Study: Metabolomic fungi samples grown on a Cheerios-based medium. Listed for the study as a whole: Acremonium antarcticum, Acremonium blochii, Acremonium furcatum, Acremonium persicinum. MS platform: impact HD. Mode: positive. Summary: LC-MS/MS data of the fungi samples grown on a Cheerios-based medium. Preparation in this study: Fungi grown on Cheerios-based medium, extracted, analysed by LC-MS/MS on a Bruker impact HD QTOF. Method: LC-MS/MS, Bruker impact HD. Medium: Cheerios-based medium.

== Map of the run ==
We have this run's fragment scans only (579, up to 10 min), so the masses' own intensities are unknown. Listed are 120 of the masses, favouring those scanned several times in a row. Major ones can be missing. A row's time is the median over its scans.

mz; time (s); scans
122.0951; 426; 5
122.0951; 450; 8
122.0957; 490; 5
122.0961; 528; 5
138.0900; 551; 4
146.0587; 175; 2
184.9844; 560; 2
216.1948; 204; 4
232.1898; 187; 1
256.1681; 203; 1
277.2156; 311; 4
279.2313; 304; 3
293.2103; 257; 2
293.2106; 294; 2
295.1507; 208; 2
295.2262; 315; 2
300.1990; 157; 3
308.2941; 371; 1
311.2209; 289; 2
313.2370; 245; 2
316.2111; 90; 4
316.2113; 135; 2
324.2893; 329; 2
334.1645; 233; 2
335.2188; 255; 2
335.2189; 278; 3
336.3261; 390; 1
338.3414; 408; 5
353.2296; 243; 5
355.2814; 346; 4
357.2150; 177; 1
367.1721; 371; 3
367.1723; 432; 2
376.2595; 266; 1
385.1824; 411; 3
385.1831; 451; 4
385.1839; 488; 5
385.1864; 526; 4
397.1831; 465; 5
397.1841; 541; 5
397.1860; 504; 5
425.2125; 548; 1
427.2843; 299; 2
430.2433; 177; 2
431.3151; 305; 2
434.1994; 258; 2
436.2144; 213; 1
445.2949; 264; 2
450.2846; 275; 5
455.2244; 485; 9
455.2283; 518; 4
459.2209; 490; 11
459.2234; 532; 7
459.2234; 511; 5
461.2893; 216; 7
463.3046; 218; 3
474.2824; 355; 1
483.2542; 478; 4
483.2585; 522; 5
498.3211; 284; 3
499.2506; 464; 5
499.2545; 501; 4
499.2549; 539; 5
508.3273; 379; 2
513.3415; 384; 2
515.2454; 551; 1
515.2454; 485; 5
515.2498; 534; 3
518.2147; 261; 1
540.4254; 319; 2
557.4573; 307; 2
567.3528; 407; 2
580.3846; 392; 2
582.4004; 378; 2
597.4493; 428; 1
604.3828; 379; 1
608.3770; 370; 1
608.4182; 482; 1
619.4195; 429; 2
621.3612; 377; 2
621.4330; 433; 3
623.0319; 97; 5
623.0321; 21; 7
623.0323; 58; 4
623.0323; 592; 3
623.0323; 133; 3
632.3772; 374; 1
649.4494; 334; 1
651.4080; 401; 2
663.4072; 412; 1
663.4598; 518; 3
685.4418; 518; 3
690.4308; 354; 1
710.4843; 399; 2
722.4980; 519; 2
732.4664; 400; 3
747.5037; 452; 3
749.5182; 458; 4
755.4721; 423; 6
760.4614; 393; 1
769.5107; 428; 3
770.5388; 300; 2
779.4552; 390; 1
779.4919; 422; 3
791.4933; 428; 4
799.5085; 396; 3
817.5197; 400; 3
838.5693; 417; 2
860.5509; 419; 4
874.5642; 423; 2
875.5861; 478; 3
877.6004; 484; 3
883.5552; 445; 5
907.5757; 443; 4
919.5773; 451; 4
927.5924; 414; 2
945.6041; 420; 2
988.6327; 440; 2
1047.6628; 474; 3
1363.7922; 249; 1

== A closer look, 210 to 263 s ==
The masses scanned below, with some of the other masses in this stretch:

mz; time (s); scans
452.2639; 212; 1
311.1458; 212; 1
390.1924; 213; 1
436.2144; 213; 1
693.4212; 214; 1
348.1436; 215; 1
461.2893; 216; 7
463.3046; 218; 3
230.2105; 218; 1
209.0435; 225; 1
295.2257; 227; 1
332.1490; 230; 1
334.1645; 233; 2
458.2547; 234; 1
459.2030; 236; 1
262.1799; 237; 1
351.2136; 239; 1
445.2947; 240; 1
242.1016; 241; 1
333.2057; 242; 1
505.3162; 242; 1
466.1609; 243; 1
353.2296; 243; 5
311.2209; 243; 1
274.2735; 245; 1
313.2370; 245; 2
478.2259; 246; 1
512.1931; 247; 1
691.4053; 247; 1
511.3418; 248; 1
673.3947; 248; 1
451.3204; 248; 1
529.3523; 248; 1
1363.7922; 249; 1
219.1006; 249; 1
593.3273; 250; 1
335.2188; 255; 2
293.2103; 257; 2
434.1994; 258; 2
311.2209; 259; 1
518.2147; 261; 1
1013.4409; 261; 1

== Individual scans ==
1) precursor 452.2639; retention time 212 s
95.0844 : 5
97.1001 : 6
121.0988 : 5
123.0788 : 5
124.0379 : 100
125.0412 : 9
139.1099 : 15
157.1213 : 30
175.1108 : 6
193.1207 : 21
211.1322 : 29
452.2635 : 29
By mass alone: 157.1213 C9H17O2+, 97.1001 C7H13+.

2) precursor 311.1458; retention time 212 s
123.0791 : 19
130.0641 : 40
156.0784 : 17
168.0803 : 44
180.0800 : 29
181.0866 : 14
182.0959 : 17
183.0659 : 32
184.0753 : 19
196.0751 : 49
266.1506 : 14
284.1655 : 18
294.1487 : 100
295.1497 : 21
Best ion formula, uncertain: C14H24NaO6+. This scan alone may not settle the call. Some main peaks are unassigned, so the spectrum may be mixed.

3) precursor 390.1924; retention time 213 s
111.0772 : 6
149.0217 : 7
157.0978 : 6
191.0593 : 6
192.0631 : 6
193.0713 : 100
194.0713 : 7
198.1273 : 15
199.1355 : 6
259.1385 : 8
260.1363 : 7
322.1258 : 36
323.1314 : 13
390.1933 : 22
Likely Roquefortine C, C=CC(C)(C)C12CC3C(O)=NC(=Cc4cnc[nH]4)C(=O)N3C1Nc1ccccc12 (C22H23N5O2, [M+H]+). Estimated probability 0.85. Likely class: Indoles and derivatives.
Annotated peaks: m/z 191.0593 C13H7N2+ | m/z 193.0713 C8H9N4O2+ | m/z 260.1363 C14H18N3O2+ | m/z 322.1258 C17H16N5O2+ loss of C5H8 | m/z 390.1933 precursor
Chance of each structure for C22H23N5O2 [M+H]+: Roquefortine C, C=CC(C)(C)C12CC3C(O)=NC(=Cc4cnc[nH]4)C(=O)N3C1Nc1ccccc12, p=0.85 | none of these, p=0.15

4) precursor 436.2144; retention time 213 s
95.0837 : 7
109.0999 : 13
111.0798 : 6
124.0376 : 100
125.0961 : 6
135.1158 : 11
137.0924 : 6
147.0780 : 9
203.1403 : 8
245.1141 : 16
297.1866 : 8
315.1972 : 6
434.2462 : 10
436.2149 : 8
By mass alone: 135.1158 C10H15+, 111.0798 C7H11O+, 109.0999 C8H13+, 95.0837 C7H11+.

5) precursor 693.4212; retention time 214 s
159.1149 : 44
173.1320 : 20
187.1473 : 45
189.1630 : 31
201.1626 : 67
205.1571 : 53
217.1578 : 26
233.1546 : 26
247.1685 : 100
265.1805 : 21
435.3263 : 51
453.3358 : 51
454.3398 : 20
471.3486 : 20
Ion formula C38H61O11+; adduct and structure open. Estimated probability 0.92.
Annotated peaks: m/z 159.1149 C12H15+ | m/z 187.1473 C14H19+ | m/z 189.1630 C14H21+ | m/z 201.1626 C15H21+ | m/z 205.1571 C14H21O+ | m/z 217.1578 C15H21O+ | m/z 435.3263 C23H47O7+ | m/z 453.3358 C23H49O8+

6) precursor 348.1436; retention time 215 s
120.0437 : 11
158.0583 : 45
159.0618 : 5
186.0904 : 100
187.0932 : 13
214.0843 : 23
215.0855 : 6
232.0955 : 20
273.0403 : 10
Ion C18H22NO6+, likely [M+H]+ of C18H21NO6; structure open. Estimated probability 0.80.
Annotated peaks: m/z 120.0437 C7H6NO+ | m/z 158.0583 C10H8NO+ | m/z 186.0904 C12H12NO+ | m/z 214.0843 C13H12NO2+ | m/z 232.0955 C13H14NO3+

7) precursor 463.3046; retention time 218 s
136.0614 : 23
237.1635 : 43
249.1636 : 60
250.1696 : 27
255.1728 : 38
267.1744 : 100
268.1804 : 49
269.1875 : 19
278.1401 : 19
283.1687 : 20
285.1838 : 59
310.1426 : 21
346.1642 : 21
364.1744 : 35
Ion formula C27H43O6+; adduct and structure open. This scan alone may not settle the call.

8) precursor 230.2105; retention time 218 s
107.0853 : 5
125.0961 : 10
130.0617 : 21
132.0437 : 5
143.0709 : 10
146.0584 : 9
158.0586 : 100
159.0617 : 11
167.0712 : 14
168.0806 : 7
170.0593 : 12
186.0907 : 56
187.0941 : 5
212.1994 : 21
Neutral losses: H2O to 212.1994.

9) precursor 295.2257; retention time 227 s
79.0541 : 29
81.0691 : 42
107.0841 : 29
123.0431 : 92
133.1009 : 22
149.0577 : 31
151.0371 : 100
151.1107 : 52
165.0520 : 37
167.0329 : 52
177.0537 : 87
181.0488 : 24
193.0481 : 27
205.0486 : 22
Ion formula C18H31O3+; adduct and structure open.

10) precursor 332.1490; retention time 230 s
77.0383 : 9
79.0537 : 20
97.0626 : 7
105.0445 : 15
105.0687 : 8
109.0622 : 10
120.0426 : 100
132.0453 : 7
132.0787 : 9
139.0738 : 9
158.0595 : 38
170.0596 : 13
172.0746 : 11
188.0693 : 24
Best ion formula, uncertain: C18H22NO5+. Estimated probability 0.88.
Annotated peaks: m/z 77.0383 C6H5+ | m/z 79.0537 C6H7+ | m/z 105.0687 C8H9+ | m/z 120.0426 C7H6NO+ | m/z 132.0787 C9H10N+ | m/z 139.0738 C8H11O2+ | m/z 158.0595 C10H8NO+ | m/z 172.0746 C11H10NO+ | m/z 188.0693 C11H10NO2+

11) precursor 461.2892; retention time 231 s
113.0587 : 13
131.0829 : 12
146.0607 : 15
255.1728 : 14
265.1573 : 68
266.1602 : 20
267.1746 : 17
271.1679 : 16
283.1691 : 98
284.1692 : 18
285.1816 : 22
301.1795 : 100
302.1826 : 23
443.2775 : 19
Ion formula C27H41O6+; adduct and structure open. This scan alone may not settle the call.

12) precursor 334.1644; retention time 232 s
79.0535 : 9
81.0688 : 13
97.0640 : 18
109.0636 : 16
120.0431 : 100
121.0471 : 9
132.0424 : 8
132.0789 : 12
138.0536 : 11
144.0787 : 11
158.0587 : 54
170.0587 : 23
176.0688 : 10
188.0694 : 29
Ion C18H24NO5+, likely [M+H]+ of C18H23NO5; structure open. Estimated probability 0.94.
Annotated peaks: m/z 79.0535 C6H7+ | m/z 81.0688 C6H9+ | m/z 97.0640 C6H9O+ | m/z 109.0636 C7H9O+ | m/z 120.0431 C7H6NO+ | m/z 132.0424 C8H6NO+ | m/z 132.0789 C9H10N+ | m/z 138.0536 C7H8NO2+ | m/z 144.0787 C10H10N+ | m/z 158.0587 C10H8NO+ | m/z 170.0587 C11H8NO+ | m/z 176.0688 C10H10NO2+ | m/z 188.0694 C11H10NO2+

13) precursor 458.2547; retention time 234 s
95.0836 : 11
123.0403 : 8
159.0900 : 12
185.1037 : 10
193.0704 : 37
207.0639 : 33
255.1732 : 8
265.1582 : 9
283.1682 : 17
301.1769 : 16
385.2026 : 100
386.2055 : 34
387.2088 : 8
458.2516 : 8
By mass alone: 159.0900 C10H11N2+.

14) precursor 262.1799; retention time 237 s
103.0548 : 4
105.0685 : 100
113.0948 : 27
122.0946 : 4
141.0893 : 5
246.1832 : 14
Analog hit: 3-hydroxypentanoyl phenethylamine | CCC(O)CC(=O)NCCc1ccccc1 | [M+H-H2O]+ | delta +58.0419 | +C3H6O. That gives C16H24NO2+. The scaffold is a hypothesis.
Annotated peaks: m/z 105.0685 C8H9+ | m/z 113.0948 C7H13O+ | m/z 122.0946 C8H12N+ | m/z 141.0893 C8H13O2+

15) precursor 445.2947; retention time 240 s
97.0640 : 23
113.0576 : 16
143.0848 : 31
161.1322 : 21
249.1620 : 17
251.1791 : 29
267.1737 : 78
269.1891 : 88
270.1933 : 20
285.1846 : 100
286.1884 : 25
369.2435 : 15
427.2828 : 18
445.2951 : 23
Ion formula C27H41O5+; adduct and structure open.

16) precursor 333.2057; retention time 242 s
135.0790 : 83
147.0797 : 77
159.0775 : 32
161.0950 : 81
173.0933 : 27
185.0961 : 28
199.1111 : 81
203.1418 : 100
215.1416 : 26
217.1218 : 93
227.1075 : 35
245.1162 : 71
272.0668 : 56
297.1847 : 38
Ion C20H29O4+, likely [M+H]+ of C20H28O4; structure open.

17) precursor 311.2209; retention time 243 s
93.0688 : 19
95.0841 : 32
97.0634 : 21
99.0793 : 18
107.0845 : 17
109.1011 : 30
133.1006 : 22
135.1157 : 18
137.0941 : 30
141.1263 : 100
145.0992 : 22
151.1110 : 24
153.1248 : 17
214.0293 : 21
Ion formula C18H31O4+; adduct and structure open. Estimated probability 0.97.
Annotated peaks: m/z 93.0688 C7H9+ | m/z 95.0841 C7H11+ | m/z 97.0634 C6H9O+ | m/z 99.0793 C6H11O+ | m/z 107.0845 C8H11+ | m/z 109.1011 C8H13+ | m/z 133.1006 C10H13+ | m/z 135.1157 C10H15+ | m/z 137.0941 C9H13O+ | m/z 141.1263 C9H17O+ | m/z 145.0992 C11H13+ | m/z 151.1110 C10H15O+

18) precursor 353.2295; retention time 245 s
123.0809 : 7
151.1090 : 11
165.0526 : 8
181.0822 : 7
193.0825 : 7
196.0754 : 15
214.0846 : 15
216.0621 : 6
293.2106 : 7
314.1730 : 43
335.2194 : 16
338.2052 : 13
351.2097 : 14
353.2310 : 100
Unknown.

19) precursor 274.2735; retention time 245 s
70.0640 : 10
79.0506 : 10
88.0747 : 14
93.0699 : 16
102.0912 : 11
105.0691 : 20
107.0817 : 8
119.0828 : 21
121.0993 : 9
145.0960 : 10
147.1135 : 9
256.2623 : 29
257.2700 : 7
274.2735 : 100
By mass alone: 102.0912 C5H12NO+, 88.0747 C4H10NO+, 70.0640 C4H8N+. Commonly read as 70.0640 (proline immonium), though other structures fit.

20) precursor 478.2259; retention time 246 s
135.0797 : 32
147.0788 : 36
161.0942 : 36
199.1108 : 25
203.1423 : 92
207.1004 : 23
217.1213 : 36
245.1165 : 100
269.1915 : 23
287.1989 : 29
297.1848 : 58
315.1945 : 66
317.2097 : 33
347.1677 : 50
By mass alone: 135.0797 C9H11O+.

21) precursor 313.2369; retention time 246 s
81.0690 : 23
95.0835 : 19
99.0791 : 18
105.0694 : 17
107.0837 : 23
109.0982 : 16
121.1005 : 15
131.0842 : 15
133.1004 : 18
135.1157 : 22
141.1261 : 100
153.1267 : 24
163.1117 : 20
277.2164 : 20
Ion formula C18H33O4+; adduct and structure open. Estimated probability 1.00.
Annotated peaks: m/z 81.0690 C6H9+ | m/z 99.0791 C6H11O+ | m/z 105.0694 C8H9+ | m/z 107.0837 C8H11+ | m/z 121.1005 C9H13+ | m/z 131.0842 C10H11+ | m/z 133.1004 C10H13+ | m/z 135.1157 C10H15+ | m/z 141.1261 C9H17O+ | m/z 153.1267 C10H17O+

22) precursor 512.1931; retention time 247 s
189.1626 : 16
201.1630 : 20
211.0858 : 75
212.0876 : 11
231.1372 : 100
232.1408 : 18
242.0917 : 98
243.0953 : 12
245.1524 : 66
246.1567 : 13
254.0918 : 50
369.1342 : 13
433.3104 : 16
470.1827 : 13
Best ion formula, uncertain: C28H26N5O5+. This scan alone may not settle the call.

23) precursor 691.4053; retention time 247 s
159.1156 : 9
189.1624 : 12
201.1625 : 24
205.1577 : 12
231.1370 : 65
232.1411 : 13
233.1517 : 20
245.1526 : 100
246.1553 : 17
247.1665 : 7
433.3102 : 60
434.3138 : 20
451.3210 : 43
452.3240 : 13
Best ion formula, uncertain: C38H59O11+. Estimated probability 0.76.
Annotated peaks: m/z 159.1156 C12H15+ | m/z 189.1624 C14H21+ | m/z 201.1625 C15H21+ | m/z 205.1577 C14H21O+ | m/z 231.1370 C15H19O2+ | m/z 233.1517 C15H21O2+ | m/z 245.1526 C16H21O2+ | m/z 247.1665 C16H23O2+ | m/z 433.3102 C23H45O7+ | m/z 451.3210 C23H47O8+
Chance of each structure for C38H58O11 [M+H]+: CC(=O)OC1CC2(C)C(CCC3(C)C2CCC2=C4C(=O)CC5C(C)COC(O)C45CCC23C)C(C)(C)C1OC1OC(CO)C(O)C(O)C1O, p=0.24 | none of these, p=0.76

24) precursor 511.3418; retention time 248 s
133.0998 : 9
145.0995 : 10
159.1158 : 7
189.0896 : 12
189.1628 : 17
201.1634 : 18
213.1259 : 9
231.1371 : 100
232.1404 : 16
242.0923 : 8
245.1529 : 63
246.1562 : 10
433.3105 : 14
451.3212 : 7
Best ion formula, uncertain: C32H47O5+. Another ion of the same compound would help confirm this. Estimated probability 0.75.
Annotated peaks: m/z 133.0998 C10H13+ | m/z 145.0995 C11H13+ | m/z 159.1158 C12H15+ | m/z 189.0896 C12H13O2+ | m/z 189.1628 C14H21+ | m/z 213.1259 C15H17O+ | m/z 231.1371 C15H19O2+

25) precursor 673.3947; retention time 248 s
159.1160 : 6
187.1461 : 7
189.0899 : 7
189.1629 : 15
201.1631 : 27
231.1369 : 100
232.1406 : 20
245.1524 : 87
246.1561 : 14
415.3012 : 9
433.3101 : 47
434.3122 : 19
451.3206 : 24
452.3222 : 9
Best ion formula, uncertain: C38H57O10+. Estimated probability 0.79.
Annotated peaks: m/z 159.1160 C12H15+ | m/z 187.1461 C14H19+ | m/z 189.0899 C12H13O2+ | m/z 189.1629 C14H21+ | m/z 231.1369 C15H19O2+ | m/z 245.1524 C16H21O2+ | m/z 415.3012 C23H43O6+ | m/z 433.3101 C23H45O7+ | m/z 451.3206 C23H47O8+

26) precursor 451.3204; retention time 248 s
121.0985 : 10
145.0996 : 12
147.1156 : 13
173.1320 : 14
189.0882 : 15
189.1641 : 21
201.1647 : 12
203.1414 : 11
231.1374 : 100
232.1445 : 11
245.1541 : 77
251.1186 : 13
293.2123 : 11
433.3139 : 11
Best ion formula, uncertain: C30H43O3+.

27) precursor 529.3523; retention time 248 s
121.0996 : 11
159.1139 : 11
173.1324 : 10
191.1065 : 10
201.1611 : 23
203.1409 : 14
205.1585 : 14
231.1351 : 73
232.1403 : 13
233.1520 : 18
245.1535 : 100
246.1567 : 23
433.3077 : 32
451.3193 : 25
Ion C32H49O6+, likely [M+H]+ of C32H48O6; structure open.

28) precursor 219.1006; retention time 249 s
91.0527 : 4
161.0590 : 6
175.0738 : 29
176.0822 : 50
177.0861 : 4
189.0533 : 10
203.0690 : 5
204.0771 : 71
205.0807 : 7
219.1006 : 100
Ion formula C13H15O3+; adduct and structure open. Estimated probability 1.00.
Annotated peaks: m/z 91.0527 C7H7+ | m/z 161.0590 C10H9O2+ loss of C3H6O | m/z 175.0738 C11H11O2+ loss of C2H4O | m/z 176.0822 C11H12O2+• | m/z 189.0533 C11H9O3+ loss of C2H6 | m/z 203.0690 C12H11O3+ loss of CH4 | m/z 204.0771 C12H12O3+• | m/z 219.1006 precursor

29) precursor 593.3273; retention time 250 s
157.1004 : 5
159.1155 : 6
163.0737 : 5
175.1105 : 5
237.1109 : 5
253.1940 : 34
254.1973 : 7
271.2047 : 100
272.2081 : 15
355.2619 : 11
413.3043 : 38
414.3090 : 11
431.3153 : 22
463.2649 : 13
By mass alone: 159.1155 C12H15+, 157.1004 C12H13+.

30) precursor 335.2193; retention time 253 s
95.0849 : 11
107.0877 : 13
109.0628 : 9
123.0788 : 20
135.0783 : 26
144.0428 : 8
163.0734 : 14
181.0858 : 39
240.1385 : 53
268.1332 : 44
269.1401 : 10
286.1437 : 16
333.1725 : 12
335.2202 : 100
By mass alone: 95.0849 C7H11+.

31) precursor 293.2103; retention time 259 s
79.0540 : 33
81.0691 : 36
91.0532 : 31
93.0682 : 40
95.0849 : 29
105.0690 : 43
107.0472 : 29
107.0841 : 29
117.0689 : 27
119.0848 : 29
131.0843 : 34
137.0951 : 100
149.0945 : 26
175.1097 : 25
Ion formula C18H29O3+; adduct and structure open. Estimated probability 1.00.
Annotated peaks: m/z 79.0540 C6H7+ | m/z 81.0691 C6H9+ | m/z 91.0532 C7H7+ | m/z 93.0682 C7H9+ | m/z 95.0849 C7H11+ | m/z 105.0690 C8H9+ | m/z 107.0472 C7H7O+ | m/z 107.0841 C8H11+ | m/z 117.0689 C9H9+ | m/z 119.0848 C9H11+ | m/z 131.0843 C10H11+ | m/z 137.0951 C9H13O+ | m/z 149.0945 C10H13O+ | m/z 175.1097 C12H15O+

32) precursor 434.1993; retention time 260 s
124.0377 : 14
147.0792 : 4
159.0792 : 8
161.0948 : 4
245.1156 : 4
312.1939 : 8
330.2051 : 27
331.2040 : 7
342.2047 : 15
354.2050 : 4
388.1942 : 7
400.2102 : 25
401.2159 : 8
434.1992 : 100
Neutral losses: H2S to 400.2102. Ranked ion formulas (unconfirmed): C23H32NO5S+ 0.79. Top candidate: [M+H]+ of C23H31NO5S. Under C23H32NO5S+: peaks explained: 400.2102 C23H30NO5+, 331.2040 C21H31OS+, 312.1939 C20H26NO2+, 245.1156 C15H17O3+, 161.0948 C11H13O+, 159.0792 C11H11O+, 147.0792 C10H11O+, 124.0377 C6H6NO2+.

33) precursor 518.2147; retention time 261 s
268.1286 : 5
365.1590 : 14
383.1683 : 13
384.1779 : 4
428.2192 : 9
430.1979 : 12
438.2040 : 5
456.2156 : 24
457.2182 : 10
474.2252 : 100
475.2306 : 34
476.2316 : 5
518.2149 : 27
Ion formula C28H33NNaO7+; adduct and structure open.

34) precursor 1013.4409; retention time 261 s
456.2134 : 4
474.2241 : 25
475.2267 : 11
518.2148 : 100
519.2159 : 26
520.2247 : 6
Ion formula C56H66N2NaO14+; adduct and structure open. Estimated probability 0.99.

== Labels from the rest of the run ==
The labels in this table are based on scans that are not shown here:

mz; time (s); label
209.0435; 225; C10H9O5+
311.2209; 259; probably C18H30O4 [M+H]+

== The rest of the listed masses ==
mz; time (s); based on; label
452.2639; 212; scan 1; unknown
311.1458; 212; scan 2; tentatively C14H24NaO6+ (the spectrum may be mixed)
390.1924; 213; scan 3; likely Roquefortine C, C22H23N5O2 [M+H]+
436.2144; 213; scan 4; unknown
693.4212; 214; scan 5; C38H61O11+
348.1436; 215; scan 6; probably C18H21NO6 [M+H]+
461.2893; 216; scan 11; probably C27H41O6+
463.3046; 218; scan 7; probably C27H43O6+
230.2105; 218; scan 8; unknown
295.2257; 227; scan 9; probably C18H31O3+
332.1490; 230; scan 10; tentatively C18H22NO5+
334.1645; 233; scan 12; probably C18H23NO5 [M+H]+
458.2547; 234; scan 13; unknown
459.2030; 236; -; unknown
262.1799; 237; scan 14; C16H24NO2+
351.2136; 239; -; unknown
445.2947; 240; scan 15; probably C27H41O5+
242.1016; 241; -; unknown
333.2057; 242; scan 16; probably C20H28O4 [M+H]+
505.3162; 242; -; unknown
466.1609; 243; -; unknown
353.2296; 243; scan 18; unknown
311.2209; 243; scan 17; C18H31O4+
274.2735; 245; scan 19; unknown
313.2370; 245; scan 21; C18H33O4+
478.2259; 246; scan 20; unknown
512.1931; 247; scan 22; tentatively C28H26N5O5+
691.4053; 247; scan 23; tentatively C38H59O11+
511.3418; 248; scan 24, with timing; probably [M+H-H2O]+ of the molecule that gives 529.3523 (C32H48O6)
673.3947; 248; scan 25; tentatively C38H57O10+
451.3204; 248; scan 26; tentatively C30H43O3+
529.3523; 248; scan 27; probably C32H48O6 [M+H]+
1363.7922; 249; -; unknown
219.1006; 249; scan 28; C13H15O3+
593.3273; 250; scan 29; unknown
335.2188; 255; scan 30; unknown
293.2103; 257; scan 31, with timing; probably [M+H-H2O]+ of the molecule that gives 311.2209 (C18H30O4)
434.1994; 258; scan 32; unknown
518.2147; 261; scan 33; probably C28H33NNaO7+
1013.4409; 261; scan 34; C56H66N2NaO14+

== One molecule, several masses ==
- At 248 s, 2 masses probably come from one molecule, C32H48O6: 529.3523 [M+H]+ and 511.3418 [M+H-H2O]+.
- At 259 s, 2 masses probably come from one molecule, C18H30O4: 311.2209 [M+H]+ and 293.2103 [M+H-H2O]+.